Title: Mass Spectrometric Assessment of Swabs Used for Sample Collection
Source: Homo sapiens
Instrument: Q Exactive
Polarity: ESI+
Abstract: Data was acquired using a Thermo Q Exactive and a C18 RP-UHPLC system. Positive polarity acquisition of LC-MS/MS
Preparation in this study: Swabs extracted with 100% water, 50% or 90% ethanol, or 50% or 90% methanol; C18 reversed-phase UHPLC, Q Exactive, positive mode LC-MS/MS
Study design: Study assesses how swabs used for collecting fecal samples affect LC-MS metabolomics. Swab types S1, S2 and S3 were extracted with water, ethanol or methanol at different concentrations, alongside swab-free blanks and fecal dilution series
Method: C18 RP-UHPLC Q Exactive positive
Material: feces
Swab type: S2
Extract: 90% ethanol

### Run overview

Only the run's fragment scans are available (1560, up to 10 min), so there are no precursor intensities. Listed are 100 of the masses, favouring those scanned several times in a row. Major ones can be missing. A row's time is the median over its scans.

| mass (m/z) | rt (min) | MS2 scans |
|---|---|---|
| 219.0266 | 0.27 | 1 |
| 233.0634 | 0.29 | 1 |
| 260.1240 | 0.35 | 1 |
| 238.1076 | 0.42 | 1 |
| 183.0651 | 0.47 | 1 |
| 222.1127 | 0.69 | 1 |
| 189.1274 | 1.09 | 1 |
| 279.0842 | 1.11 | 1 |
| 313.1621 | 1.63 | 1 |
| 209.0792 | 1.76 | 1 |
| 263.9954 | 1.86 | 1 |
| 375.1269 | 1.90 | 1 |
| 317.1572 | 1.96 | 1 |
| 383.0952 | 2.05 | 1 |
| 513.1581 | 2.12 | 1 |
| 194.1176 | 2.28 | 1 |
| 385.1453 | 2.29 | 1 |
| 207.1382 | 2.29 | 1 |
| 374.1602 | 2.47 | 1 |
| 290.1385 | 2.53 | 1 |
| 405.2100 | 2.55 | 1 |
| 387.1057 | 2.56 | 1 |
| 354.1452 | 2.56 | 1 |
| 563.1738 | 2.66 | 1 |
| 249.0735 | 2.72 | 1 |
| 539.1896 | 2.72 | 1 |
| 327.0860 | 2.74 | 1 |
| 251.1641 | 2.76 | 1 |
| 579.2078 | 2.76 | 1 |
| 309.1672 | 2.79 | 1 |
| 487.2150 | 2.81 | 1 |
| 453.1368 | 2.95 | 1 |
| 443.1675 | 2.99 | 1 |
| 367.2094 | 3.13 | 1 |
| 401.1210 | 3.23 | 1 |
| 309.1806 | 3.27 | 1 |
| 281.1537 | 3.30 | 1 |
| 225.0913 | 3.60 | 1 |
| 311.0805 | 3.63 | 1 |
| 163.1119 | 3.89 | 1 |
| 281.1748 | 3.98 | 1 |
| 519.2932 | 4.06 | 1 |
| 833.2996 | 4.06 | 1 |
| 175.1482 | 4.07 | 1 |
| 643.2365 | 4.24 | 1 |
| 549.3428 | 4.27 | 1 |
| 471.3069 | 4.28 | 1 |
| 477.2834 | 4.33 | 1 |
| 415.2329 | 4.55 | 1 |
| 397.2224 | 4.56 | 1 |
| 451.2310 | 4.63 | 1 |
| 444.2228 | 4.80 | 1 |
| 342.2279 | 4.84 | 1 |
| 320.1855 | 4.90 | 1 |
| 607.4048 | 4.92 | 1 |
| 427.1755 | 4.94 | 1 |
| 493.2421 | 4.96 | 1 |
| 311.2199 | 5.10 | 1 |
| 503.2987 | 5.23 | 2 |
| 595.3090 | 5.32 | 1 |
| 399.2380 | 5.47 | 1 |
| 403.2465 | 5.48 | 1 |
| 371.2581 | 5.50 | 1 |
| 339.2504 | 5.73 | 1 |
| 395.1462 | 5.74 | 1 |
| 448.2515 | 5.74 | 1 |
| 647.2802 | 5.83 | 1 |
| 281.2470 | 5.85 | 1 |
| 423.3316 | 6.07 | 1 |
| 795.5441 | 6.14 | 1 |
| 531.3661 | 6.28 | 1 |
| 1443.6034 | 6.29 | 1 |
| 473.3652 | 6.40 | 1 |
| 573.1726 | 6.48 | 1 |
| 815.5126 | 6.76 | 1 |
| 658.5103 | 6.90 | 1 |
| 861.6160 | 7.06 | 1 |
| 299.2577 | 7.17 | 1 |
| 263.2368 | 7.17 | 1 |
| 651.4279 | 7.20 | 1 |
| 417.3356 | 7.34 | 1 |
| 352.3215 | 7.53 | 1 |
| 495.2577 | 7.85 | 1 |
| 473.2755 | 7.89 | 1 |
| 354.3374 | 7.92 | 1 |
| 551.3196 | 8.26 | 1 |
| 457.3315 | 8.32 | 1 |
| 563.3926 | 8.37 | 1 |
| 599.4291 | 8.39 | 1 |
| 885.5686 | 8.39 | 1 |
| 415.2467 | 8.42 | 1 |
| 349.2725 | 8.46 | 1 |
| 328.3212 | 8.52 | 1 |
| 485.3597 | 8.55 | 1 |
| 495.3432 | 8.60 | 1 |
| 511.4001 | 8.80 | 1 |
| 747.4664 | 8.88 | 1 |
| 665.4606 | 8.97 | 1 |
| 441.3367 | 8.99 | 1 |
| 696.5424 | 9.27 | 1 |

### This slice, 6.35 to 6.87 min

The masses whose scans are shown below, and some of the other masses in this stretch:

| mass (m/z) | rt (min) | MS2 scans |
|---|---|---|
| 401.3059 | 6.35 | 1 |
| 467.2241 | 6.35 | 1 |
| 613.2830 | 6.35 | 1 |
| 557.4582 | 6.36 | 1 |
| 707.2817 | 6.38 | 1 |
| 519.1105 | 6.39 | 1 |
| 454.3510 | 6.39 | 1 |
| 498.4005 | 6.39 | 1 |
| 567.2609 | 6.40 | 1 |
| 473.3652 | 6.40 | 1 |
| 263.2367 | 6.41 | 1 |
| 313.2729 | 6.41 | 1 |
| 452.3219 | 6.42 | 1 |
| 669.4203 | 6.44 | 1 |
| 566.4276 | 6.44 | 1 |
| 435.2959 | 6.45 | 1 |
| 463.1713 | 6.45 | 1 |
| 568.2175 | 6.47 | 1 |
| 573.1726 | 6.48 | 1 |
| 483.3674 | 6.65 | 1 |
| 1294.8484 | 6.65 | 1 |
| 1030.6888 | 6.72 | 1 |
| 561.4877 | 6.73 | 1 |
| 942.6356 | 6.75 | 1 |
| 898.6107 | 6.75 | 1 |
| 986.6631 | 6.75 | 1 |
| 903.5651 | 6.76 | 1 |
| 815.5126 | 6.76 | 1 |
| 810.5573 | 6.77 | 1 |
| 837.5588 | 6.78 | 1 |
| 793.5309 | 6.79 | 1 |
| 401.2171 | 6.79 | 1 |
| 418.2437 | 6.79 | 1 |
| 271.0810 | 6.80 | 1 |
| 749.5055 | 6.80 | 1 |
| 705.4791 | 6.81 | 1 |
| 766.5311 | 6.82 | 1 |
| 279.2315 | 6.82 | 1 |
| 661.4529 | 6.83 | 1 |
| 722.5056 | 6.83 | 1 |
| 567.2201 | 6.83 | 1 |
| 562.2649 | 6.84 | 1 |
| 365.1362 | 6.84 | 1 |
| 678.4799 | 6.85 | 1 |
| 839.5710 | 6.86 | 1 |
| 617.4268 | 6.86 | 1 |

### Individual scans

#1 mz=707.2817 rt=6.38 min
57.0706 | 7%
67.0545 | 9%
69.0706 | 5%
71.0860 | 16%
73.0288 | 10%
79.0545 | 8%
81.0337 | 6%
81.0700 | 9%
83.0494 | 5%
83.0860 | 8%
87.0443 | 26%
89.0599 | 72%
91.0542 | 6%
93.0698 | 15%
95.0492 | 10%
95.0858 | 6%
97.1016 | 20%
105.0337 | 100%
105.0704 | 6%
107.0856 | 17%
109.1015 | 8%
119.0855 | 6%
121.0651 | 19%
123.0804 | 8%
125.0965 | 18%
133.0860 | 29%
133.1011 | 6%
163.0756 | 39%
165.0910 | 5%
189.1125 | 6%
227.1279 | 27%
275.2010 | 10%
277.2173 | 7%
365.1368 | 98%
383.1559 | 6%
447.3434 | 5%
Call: Tentative composition C40H44NaO10+. This ion alone may not settle the call. Confidence 0.69.

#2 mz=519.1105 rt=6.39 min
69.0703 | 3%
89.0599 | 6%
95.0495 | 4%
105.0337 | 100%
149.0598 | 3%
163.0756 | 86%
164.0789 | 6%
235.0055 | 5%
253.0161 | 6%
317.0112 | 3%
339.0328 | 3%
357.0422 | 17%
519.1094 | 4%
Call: Small ions: 89.0599 C4H9O2+. Formula candidates: C19H23N2O15+ 0.18. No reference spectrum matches.

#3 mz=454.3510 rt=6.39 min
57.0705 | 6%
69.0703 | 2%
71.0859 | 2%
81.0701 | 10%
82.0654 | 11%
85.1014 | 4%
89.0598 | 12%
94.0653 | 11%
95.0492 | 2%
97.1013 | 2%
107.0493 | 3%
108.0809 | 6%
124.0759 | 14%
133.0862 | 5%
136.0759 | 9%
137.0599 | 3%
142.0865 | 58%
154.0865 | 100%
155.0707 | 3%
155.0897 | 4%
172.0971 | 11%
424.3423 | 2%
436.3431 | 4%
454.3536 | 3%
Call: Small ions: 154.0865 C8H12NO2+, 142.0865 C7H12NO2+, 124.0759 C7H10NO+, 94.0653 C6H8N+, 89.0598 C4H9O2+. Formula candidates: C26H48NO5+ 0.88. The first would be C26H47NO5 as [M+H]+. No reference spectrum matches.

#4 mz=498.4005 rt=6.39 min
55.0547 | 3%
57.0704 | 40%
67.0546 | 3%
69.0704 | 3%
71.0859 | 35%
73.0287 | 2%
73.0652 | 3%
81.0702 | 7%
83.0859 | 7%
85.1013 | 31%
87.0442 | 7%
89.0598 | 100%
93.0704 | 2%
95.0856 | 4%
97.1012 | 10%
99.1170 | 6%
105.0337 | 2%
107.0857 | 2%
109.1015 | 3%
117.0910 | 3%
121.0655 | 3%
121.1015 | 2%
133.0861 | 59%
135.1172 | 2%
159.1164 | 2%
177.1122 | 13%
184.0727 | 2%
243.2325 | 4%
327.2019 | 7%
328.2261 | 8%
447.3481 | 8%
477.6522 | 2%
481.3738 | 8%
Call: Ion C25H56NO8+, likely [M+NH4]+ of C25H52O8; structure open. Confidence 0.99. Likely class: Organooxygen compounds.
Ranked candidates for C25H52O8 [M+NH4]+: CCCCCCCCCCCOCCOCCOCCOCCOCCOCCOCCO 0.47 | not listed 0.53

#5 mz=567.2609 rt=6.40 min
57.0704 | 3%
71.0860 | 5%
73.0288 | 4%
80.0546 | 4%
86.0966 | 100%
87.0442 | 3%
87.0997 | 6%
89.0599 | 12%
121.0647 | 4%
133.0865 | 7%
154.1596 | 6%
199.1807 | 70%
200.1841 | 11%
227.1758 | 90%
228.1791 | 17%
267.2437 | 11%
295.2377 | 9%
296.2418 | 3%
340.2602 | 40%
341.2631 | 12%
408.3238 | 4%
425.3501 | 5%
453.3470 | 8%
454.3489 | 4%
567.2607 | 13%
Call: Small ions: 154.1596 C10H20N+, 133.0865 C6H13O3+, 89.0599 C4H9O2+, 86.0966 C5H12N+. Commonly read as 86.0966 (leucine or isoleucine immonium), though other structures fit. No confident formula. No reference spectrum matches.

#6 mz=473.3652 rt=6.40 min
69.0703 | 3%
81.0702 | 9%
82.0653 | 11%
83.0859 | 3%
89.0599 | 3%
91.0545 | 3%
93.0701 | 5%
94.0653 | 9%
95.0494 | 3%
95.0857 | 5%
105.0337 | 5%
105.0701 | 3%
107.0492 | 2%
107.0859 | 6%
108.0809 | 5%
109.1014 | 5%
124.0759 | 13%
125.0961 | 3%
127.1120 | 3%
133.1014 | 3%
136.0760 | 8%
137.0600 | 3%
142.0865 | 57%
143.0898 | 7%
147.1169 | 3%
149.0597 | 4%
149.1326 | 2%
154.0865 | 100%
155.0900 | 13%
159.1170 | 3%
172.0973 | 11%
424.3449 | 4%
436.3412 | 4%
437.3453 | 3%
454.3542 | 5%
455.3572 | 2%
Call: Small ions: 172.0973 C8H14NO3+, 154.0865 C8H12NO2+, 142.0865 C7H12NO2+, 124.0759 C7H10NO+, 82.0653 C5H8N+. No confident formula. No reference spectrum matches.

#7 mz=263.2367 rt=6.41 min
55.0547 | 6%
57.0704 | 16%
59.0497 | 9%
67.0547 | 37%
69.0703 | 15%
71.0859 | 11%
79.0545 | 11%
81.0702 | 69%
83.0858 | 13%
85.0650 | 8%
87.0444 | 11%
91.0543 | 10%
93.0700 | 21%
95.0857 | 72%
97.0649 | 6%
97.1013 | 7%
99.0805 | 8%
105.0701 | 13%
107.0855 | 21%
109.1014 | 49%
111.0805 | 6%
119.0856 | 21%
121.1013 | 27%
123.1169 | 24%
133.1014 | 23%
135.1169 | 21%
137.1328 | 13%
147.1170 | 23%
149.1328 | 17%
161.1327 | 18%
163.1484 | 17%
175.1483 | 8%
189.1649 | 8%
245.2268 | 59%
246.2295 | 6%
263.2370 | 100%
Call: Losses from the precursor: H2O to 245.2268. Fragment formulas: 95.0857 C7H11+, 81.0702 C6H9+. Ion formula C18H31O+; adduct and structure open. Confidence 1.00. Likely class: Fatty Acyls.

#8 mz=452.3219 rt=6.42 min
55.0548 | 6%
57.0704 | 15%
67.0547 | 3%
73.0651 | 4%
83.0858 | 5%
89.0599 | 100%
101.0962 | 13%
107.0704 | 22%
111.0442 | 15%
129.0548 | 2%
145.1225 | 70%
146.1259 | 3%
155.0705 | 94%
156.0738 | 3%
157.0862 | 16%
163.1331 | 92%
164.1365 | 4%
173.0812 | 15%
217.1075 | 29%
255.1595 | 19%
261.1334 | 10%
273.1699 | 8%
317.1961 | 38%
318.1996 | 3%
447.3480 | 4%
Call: Likely Bis[2-(2-butoxyethoxy)ethyl] hexandioate, CCCCOCCOCCOC(=O)CCCCC(=O)OCCOCCOCCCC (C22H42O8, [M+NH4]+). Confidence 0.71.
Ranked candidates for C22H42O8 [M+NH4]+: Bis[2-(2-butoxyethoxy)ethyl] hexandioate, CCCCOCCOCCOC(=O)CCCCC(=O)OCCOCCOCCCC 0.71 | bis[2-(2-butoxyethoxy)ethyl] 2-propylpropanedioate, CCCCOCCOCCOC(=O)C(CCC)C(=O)OCCOCCOCCCC 0.03 | not listed 0.26

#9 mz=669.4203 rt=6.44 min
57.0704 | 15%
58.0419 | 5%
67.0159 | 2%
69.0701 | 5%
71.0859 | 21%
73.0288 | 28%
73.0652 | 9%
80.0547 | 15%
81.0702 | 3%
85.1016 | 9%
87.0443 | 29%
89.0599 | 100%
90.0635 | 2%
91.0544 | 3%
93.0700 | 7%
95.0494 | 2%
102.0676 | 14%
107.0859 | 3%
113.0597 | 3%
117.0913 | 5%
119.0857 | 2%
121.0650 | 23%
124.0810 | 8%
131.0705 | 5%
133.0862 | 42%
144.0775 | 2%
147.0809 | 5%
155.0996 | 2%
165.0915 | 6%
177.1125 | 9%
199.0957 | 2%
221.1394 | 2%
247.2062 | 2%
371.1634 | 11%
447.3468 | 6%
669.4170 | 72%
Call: Tentative composition C34H62NaO11+. This ion alone may not settle the call. Confidence 0.72.

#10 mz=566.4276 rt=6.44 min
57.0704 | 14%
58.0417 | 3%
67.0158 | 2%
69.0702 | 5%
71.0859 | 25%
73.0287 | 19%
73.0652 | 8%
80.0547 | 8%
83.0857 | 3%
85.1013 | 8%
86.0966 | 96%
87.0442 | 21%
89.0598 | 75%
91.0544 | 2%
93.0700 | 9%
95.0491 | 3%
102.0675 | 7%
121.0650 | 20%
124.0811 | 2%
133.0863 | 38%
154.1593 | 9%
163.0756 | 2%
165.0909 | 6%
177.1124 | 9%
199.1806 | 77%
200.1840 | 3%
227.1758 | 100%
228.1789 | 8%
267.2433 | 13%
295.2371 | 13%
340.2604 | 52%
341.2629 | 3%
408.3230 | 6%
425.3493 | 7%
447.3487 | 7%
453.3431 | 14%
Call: Assigned product ions: 227.1758 C12H23N2O2+, 86.0966 C5H12N+. Ion C30H56N5O5+, likely [M+H]+ of C30H55N5O5; structure open. Confidence 0.86. Likely class: Carboxylic acids and derivatives.
Ranked candidates for C30H55N5O5 [M+H]+: CC(C)CC1NC(=O)C(CC(C)C)NC(=O)C(CC(C)C)NC(=O)C(CC(C)C)NC(=O)C(CC(C)C)NC1=O 0.08 | Viscumamide, CCC(C)C1NC(=O)C(CC(C)C)NC(=O)C(C(C)CC)NC(=O)C(CC(C)C)NC(=O)C(CC(C)C)NC1=O 0.07 | not listed 0.85

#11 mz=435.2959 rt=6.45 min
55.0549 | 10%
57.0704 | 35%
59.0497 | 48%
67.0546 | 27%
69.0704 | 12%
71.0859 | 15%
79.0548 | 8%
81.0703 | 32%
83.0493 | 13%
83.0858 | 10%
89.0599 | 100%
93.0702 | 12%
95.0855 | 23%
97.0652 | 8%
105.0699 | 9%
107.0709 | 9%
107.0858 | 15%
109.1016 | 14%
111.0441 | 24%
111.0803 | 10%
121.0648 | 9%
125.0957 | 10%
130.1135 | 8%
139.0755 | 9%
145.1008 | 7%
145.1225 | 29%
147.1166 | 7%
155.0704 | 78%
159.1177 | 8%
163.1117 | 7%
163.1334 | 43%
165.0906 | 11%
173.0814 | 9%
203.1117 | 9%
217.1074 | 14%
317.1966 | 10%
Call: Elutes with scan 8, and the two masses fit one molecule, C22H42O8, as [M+NH4]+ there and [M+H]+ here. That would make the ion C22H43O8+.
Ranked candidates for C22H42O8 [M+H]+: Bis[2-(2-butoxyethoxy)ethyl] hexandioate, CCCCOCCOCCOC(=O)CCCCC(=O)OCCOCCOCCCC 0.29 | bis[2-[2-(2-methylpropoxy)ethoxy]ethyl] hexanedioate, CC(C)COCCOCCOC(=O)CCCCC(=O)OCCOCCOCC(C)C 0.03 | bis[2-(2-butoxyethoxy)ethyl] 3-methylpentanedioate, CCCCOCCOCCOC(=O)CC(C)CC(=O)OCCOCCOCCCC 0.03 | bis[2-(2-butoxyethoxy)ethyl] 2-propylpropanedioate, CCCCOCCOCCOC(=O)C(CCC)C(=O)OCCOCCOCCCC 0.03 | not listed 0.62

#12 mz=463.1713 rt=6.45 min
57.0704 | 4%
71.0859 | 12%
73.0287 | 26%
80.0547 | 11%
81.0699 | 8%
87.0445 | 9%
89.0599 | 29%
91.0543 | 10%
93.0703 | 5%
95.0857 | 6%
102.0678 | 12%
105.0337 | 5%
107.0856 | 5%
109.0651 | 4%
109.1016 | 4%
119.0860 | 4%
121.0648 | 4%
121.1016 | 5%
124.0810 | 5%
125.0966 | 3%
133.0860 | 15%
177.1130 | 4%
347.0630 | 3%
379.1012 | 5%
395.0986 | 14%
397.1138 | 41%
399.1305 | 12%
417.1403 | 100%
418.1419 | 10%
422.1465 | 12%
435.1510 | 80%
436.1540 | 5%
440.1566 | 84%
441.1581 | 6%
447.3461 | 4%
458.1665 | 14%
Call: Small ions: 91.0543 C7H7+, 89.0599 C4H9O2+, 87.0445 C4H7O2+, 73.0287 C3H5O2+, 71.0859 C5H11+. Commonly read as 89.0599 (polyethylene glycol unit), though other structures fit. No confident formula. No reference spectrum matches.

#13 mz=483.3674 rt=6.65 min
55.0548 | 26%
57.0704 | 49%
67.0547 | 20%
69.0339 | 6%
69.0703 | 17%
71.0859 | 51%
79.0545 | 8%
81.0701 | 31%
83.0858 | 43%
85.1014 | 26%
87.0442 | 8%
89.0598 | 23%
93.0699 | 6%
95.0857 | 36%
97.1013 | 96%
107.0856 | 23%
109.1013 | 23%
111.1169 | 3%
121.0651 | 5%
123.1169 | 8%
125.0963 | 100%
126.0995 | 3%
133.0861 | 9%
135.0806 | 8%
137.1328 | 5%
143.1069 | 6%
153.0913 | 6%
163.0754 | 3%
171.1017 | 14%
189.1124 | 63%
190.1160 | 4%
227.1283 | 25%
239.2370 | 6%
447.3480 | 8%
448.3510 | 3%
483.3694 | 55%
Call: Formula candidates: C28H51O6+ 0.87. The first would be C28H50O6 as [M+H]+. If C28H51O6+: assigned product ions: 189.1124 C9H17O4+, 125.0963 C8H13O+, 97.1013 C7H13+, 83.0858 C6H11+, 71.0859 C5H11+, 57.0704 C4H9+. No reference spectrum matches.

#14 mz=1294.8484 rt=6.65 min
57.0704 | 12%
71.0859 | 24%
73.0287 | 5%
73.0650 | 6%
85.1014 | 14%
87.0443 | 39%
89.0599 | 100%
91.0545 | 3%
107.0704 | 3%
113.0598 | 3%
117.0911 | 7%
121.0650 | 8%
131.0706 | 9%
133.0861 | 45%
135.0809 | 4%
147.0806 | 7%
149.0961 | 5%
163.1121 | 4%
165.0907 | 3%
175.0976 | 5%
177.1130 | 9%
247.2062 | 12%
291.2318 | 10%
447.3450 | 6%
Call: Small ions: 133.0861 C6H13O3+, 89.0599 C4H9O2+, 87.0443 C4H7O2+, 85.1014 C6H13+, 71.0859 C5H11+. Commonly read as 133.0861 (polyethylene glycol unit), 89.0599 (polyethylene glycol unit), though other structures fit. No confident formula. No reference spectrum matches.

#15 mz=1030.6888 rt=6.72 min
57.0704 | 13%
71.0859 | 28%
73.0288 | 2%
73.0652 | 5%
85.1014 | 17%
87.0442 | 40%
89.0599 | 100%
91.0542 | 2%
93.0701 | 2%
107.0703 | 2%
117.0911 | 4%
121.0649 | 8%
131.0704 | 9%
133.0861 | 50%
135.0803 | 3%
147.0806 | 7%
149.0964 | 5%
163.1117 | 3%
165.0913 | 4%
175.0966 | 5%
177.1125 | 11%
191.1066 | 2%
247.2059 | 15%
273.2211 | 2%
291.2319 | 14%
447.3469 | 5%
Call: Assigned ions: 133.0861 C6H13O3+, 89.0599 C4H9O2+, 87.0442 C4H7O2+, 71.0859 C5H11+. Likely CCCCCCCCCc1ccc(OCCOCCOCCOCCOCCOCCOCCOCCOCCOCCOCCOCCOCCOCCOCCOCCOCCOCCO)cc1 (C51H96O19, [M+NH4]+). Confidence 0.74.
Ranked candidates for C51H96O19 [M+NH4]+: CCCCCCCCCc1ccc(OCCOCCOCCOCCOCCOCCOCCOCCOCCOCCOCCOCCOCCOCCOCCOCCOCCOCCO)cc1 0.74 | not listed 0.26

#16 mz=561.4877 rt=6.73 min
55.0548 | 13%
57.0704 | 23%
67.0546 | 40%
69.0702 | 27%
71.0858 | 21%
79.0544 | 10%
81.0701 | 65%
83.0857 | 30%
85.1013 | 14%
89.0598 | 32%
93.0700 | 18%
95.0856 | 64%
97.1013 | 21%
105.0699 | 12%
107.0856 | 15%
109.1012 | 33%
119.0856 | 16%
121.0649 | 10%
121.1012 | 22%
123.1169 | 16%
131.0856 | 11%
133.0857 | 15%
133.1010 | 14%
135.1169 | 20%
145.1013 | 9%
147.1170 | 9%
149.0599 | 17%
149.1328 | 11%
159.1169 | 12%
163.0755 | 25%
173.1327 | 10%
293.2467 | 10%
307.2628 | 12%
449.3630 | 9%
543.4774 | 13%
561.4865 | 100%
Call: Ion formula C36H65O4+; adduct and structure open. Confidence 1.00.
Ranked candidates for C36H66O5 [M+H-H2O]+: CCCCCCC(O)CC=CCCCCCCCC(=O)OC(=O)CCCCCCCC=CCC(O)CCCCCC 0.04 | CCCCCC=CCC(CCCCCCCCC(=O)O)OC(CC=CCCCCC)CCCCCCCCC(=O)O 0.04 | CCCCCCC(CC=CCCCCCCCC(=O)O)OC(CC=CCCCCCCCC(=O)O)CCCCCC 0.04 | CCCCCCC(O)CC=CCCCCCCCC(=O)OC(CC=CCCCCCCCC(=O)O)CCCCCC 0.03 | not listed 0.85

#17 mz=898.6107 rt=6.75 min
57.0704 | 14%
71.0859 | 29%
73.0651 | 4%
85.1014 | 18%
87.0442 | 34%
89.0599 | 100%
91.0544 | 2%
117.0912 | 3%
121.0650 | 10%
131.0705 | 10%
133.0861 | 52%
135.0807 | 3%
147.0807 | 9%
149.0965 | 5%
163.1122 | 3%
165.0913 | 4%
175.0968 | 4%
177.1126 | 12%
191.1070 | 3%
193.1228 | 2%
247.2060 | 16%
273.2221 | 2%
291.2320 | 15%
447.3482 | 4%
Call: Fragment formulas: 247.2060 C17H27O+, 133.0861 C6H13O3+, 89.0599 C4H9O2+, 87.0442 C4H7O2+, 85.1014 C6H13+, 71.0859 C5H11+. Tentatively CCCCCCCCCc1ccc(OCCOCCOCCOCCOCCOCCOCCOCCOCCOCCOCCOCCOCCOCCOCCO)cc1 or a related isomer (C45H84O16, [M+NH4]+). Confidence 0.52.
Ranked candidates for C45H84O16 [M+NH4]+: CCCCCCCCCc1ccc(OCCOCCOCCOCCOCCOCCOCCOCCOCCOCCOCCOCCOCCOCCOCCO)cc1 0.39 | CCC(C)CCC(CC)c1ccc(OCCOCCOCCOCCOCCOCCOCCOCCOCCOCCOCCOCCOCCOCCOCCO)cc1 0.04 | not listed 0.57

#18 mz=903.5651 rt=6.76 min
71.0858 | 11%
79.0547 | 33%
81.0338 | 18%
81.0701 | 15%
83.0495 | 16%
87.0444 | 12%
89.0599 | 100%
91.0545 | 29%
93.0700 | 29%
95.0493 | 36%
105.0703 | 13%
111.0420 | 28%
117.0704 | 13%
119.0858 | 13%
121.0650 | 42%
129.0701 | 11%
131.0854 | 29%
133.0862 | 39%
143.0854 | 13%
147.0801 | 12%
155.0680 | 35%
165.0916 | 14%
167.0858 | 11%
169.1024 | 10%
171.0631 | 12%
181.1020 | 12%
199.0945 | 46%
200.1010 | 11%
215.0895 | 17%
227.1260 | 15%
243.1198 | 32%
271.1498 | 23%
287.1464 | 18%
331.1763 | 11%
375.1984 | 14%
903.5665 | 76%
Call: Elutes with scan 17, and the two masses fit one molecule, C45H84O16, as [M+NH4]+ there and [M+Na]+ here. The ion is then C45H84NaO16+.
Ranked candidates for C45H84O16 [M+Na]+: CCCCCCCCCc1ccc(OCCOCCOCCOCCOCCOCCOCCOCCOCCOCCOCCOCCOCCOCCOCCO)cc1 0.19 | CCCCCCCCCc1ccccc1OCCOCCOCCOCCOCCOCCOCCOCCOCCOCCOCCOCCOCCOCCOCCO 0.03 | not listed 0.78

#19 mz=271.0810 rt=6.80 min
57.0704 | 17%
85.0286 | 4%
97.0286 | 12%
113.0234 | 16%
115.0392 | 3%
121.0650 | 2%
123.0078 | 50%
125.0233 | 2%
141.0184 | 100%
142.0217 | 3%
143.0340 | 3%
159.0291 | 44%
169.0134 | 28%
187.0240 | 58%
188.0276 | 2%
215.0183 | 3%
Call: Ion formula C12H15O7+; adduct and structure open. Confidence 0.94. Likely class: Carboxylic acids and derivatives.

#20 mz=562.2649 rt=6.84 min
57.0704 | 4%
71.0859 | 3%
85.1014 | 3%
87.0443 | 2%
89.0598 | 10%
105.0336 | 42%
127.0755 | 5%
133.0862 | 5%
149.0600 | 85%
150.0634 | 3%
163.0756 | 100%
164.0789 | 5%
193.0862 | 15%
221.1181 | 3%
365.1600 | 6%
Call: Assigned ions: 365.1600 C19H25O7+, 193.0862 C11H13O3+, 163.0756 C10H11O2+, 149.0600 C9H9O2+, 105.0336 C7H5O+, 89.0598 C4H9O2+. Ion C29H40NO10+, likely [M+NH4]+ of C29H36O10; structure open. Confidence 0.90. Likely class: Benzene and substituted derivatives.

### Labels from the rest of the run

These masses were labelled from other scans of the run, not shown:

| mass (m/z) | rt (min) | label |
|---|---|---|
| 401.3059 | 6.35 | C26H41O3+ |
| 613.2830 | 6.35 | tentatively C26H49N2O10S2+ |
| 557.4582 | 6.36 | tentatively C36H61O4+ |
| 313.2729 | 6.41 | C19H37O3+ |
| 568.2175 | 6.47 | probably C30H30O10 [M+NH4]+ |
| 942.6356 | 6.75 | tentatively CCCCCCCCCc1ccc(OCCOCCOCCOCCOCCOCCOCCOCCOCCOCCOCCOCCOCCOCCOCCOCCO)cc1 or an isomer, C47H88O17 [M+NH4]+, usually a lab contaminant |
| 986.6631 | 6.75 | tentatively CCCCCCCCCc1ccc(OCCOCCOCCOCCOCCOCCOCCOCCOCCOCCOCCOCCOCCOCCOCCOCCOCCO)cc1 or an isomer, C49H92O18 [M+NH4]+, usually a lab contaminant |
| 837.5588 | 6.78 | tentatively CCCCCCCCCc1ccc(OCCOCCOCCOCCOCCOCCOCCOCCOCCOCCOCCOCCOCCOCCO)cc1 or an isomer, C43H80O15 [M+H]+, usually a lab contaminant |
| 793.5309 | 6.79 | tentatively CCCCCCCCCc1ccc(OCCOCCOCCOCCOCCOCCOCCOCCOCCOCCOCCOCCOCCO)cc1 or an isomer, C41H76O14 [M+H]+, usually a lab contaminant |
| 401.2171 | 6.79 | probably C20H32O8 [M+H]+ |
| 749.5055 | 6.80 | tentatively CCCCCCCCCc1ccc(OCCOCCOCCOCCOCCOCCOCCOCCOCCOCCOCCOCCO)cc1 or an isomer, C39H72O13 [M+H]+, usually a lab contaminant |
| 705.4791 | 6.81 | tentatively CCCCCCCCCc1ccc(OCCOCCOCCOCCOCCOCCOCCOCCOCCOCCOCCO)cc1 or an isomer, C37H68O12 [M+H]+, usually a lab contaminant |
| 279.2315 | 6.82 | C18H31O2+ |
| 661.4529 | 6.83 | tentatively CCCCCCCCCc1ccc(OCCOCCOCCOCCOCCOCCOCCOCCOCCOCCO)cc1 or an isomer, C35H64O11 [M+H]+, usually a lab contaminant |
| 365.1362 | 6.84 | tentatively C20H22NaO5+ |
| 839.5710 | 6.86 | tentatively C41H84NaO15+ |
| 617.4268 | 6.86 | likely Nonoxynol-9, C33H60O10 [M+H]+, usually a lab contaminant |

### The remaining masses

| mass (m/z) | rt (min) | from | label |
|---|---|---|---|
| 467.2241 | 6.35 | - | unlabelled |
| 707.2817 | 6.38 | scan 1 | tentatively C40H44NaO10+ |
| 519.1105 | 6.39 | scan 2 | unlabelled |
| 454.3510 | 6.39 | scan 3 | unlabelled |
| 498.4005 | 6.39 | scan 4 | probably C25H52O8 [M+NH4]+ |
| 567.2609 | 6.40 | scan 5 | unlabelled |
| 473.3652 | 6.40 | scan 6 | unlabelled |
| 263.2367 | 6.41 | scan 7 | C18H31O+ |
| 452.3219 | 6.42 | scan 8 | likely Bis[2-(2-butoxyethoxy)ethyl] hexandioate, C22H42O8 [M+NH4]+, usually a lab contaminant |
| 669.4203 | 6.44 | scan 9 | tentatively C34H62NaO11+ |
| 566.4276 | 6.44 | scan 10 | probably C30H55N5O5 [M+H]+ |
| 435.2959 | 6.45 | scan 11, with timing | probably [M+H]+ of the molecule that gives 452.3219 (likely Bis[2-(2-butoxyethoxy)ethyl] hexandioate), usually a lab contaminant |
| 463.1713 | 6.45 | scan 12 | unlabelled |
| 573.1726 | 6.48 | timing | probably [M+Na]+ of the molecule that gives 568.2175 (C30H30O10) |
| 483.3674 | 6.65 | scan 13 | unlabelled |
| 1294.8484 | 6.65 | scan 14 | unlabelled |
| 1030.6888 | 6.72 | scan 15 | likely CCCCCCCCCc1ccc(OCCOCCOCCOCCOCCOCCOCCOCCOCCOCCOCCOCCOCCOCCOCCOCCOCCOCCO)cc1, C51H96O19 [M+NH4]+, usually a lab contaminant |
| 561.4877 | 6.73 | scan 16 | C36H65O4+ |
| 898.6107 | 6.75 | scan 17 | tentatively CCCCCCCCCc1ccc(OCCOCCOCCOCCOCCOCCOCCOCCOCCOCCOCCOCCOCCOCCOCCO)cc1 or an isomer, C45H84O16 [M+NH4]+, usually a lab contaminant |
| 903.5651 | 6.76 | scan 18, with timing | probably [M+Na]+ of the molecule that gives 898.6107 (C45H84O16), usually a lab contaminant |
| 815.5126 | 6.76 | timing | probably [M+Na]+ of the molecule that gives 793.5309 (C41H76O14), usually a lab contaminant |
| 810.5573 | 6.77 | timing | probably [M+NH4]+ of the molecule that gives 793.5309 (C41H76O14), usually a lab contaminant |
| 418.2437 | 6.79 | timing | probably [M+NH4]+ of the molecule that gives 401.2171 (C20H32O8) |
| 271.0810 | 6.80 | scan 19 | C12H15O7+ |
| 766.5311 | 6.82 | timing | probably [M+NH4]+ of the molecule that gives 749.5055 (C39H72O13), usually a lab contaminant |
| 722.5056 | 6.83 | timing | probably [M+NH4]+ of the molecule that gives 705.4791 (C37H68O12), usually a lab contaminant |
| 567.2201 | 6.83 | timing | probably [M+Na]+ of the molecule that gives 562.2649 (C29H36O10) |
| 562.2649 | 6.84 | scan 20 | probably C29H36O10 [M+NH4]+ |
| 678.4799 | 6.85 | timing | probably [M+NH4]+ of the molecule that gives 661.4529 (C35H64O11), usually a lab contaminant |

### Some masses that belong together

- At 6.42 min, 2 masses probably come from one molecule, likely Bis[2-(2-butoxyethoxy)ethyl] hexandioate (C22H42O8), usually a lab contaminant: 452.3219 [M+NH4]+ and 435.2959 [M+H]+.
- At 6.47 min, 2 masses probably come from one molecule, C30H30O10: 568.2175 [M+NH4]+ and 573.1726 [M+Na]+.
- At 6.75 min, 2 masses probably come from one molecule, tentatively CCCCCCCCCc1ccc(OCCOCCOCCOCCOCCOCCOCCOCCOCCOCCOCCOCCOCCOCCOCCO)cc1 or an isomer (C45H84O16), usually a lab contaminant: 898.6107 [M+NH4]+ and 903.5651 [M+Na]+.
- At 6.79 min, 3 masses probably come from one molecule, tentatively CCCCCCCCCc1ccc(OCCOCCOCCOCCOCCOCCOCCOCCOCCOCCOCCOCCOCCO)cc1 or an isomer (C41H76O14), usually a lab contaminant: 793.5309 [M+H]+, 815.5126 [M+Na]+ and 810.5573 [M+NH4]+.
- At 6.79 min, 2 masses probably come from one molecule, C20H32O8: 401.2171 [M+H]+ and 418.2437 [M+NH4]+.
- At 6.80 min, 2 masses probably come from one molecule, tentatively CCCCCCCCCc1ccc(OCCOCCOCCOCCOCCOCCOCCOCCOCCOCCOCCOCCO)cc1 or an isomer (C39H72O13), usually a lab contaminant: 749.5055 [M+H]+ and 766.5311 [M+NH4]+.
- At 6.81 min, 2 masses probably come from one molecule, tentatively CCCCCCCCCc1ccc(OCCOCCOCCOCCOCCOCCOCCOCCOCCOCCOCCO)cc1 or an isomer (C37H68O12), usually a lab contaminant: 705.4791 [M+H]+ and 722.5056 [M+NH4]+.
- At 6.83 min, 2 masses probably come from one molecule, tentatively CCCCCCCCCc1ccc(OCCOCCOCCOCCOCCOCCOCCOCCOCCOCCO)cc1 or an isomer (C35H64O11), usually a lab contaminant: 661.4529 [M+H]+ and 678.4799 [M+NH4]+.
- At 6.84 min, 2 masses probably come from one molecule, C29H36O10: 562.2649 [M+NH4]+ and 567.2201 [M+Na]+.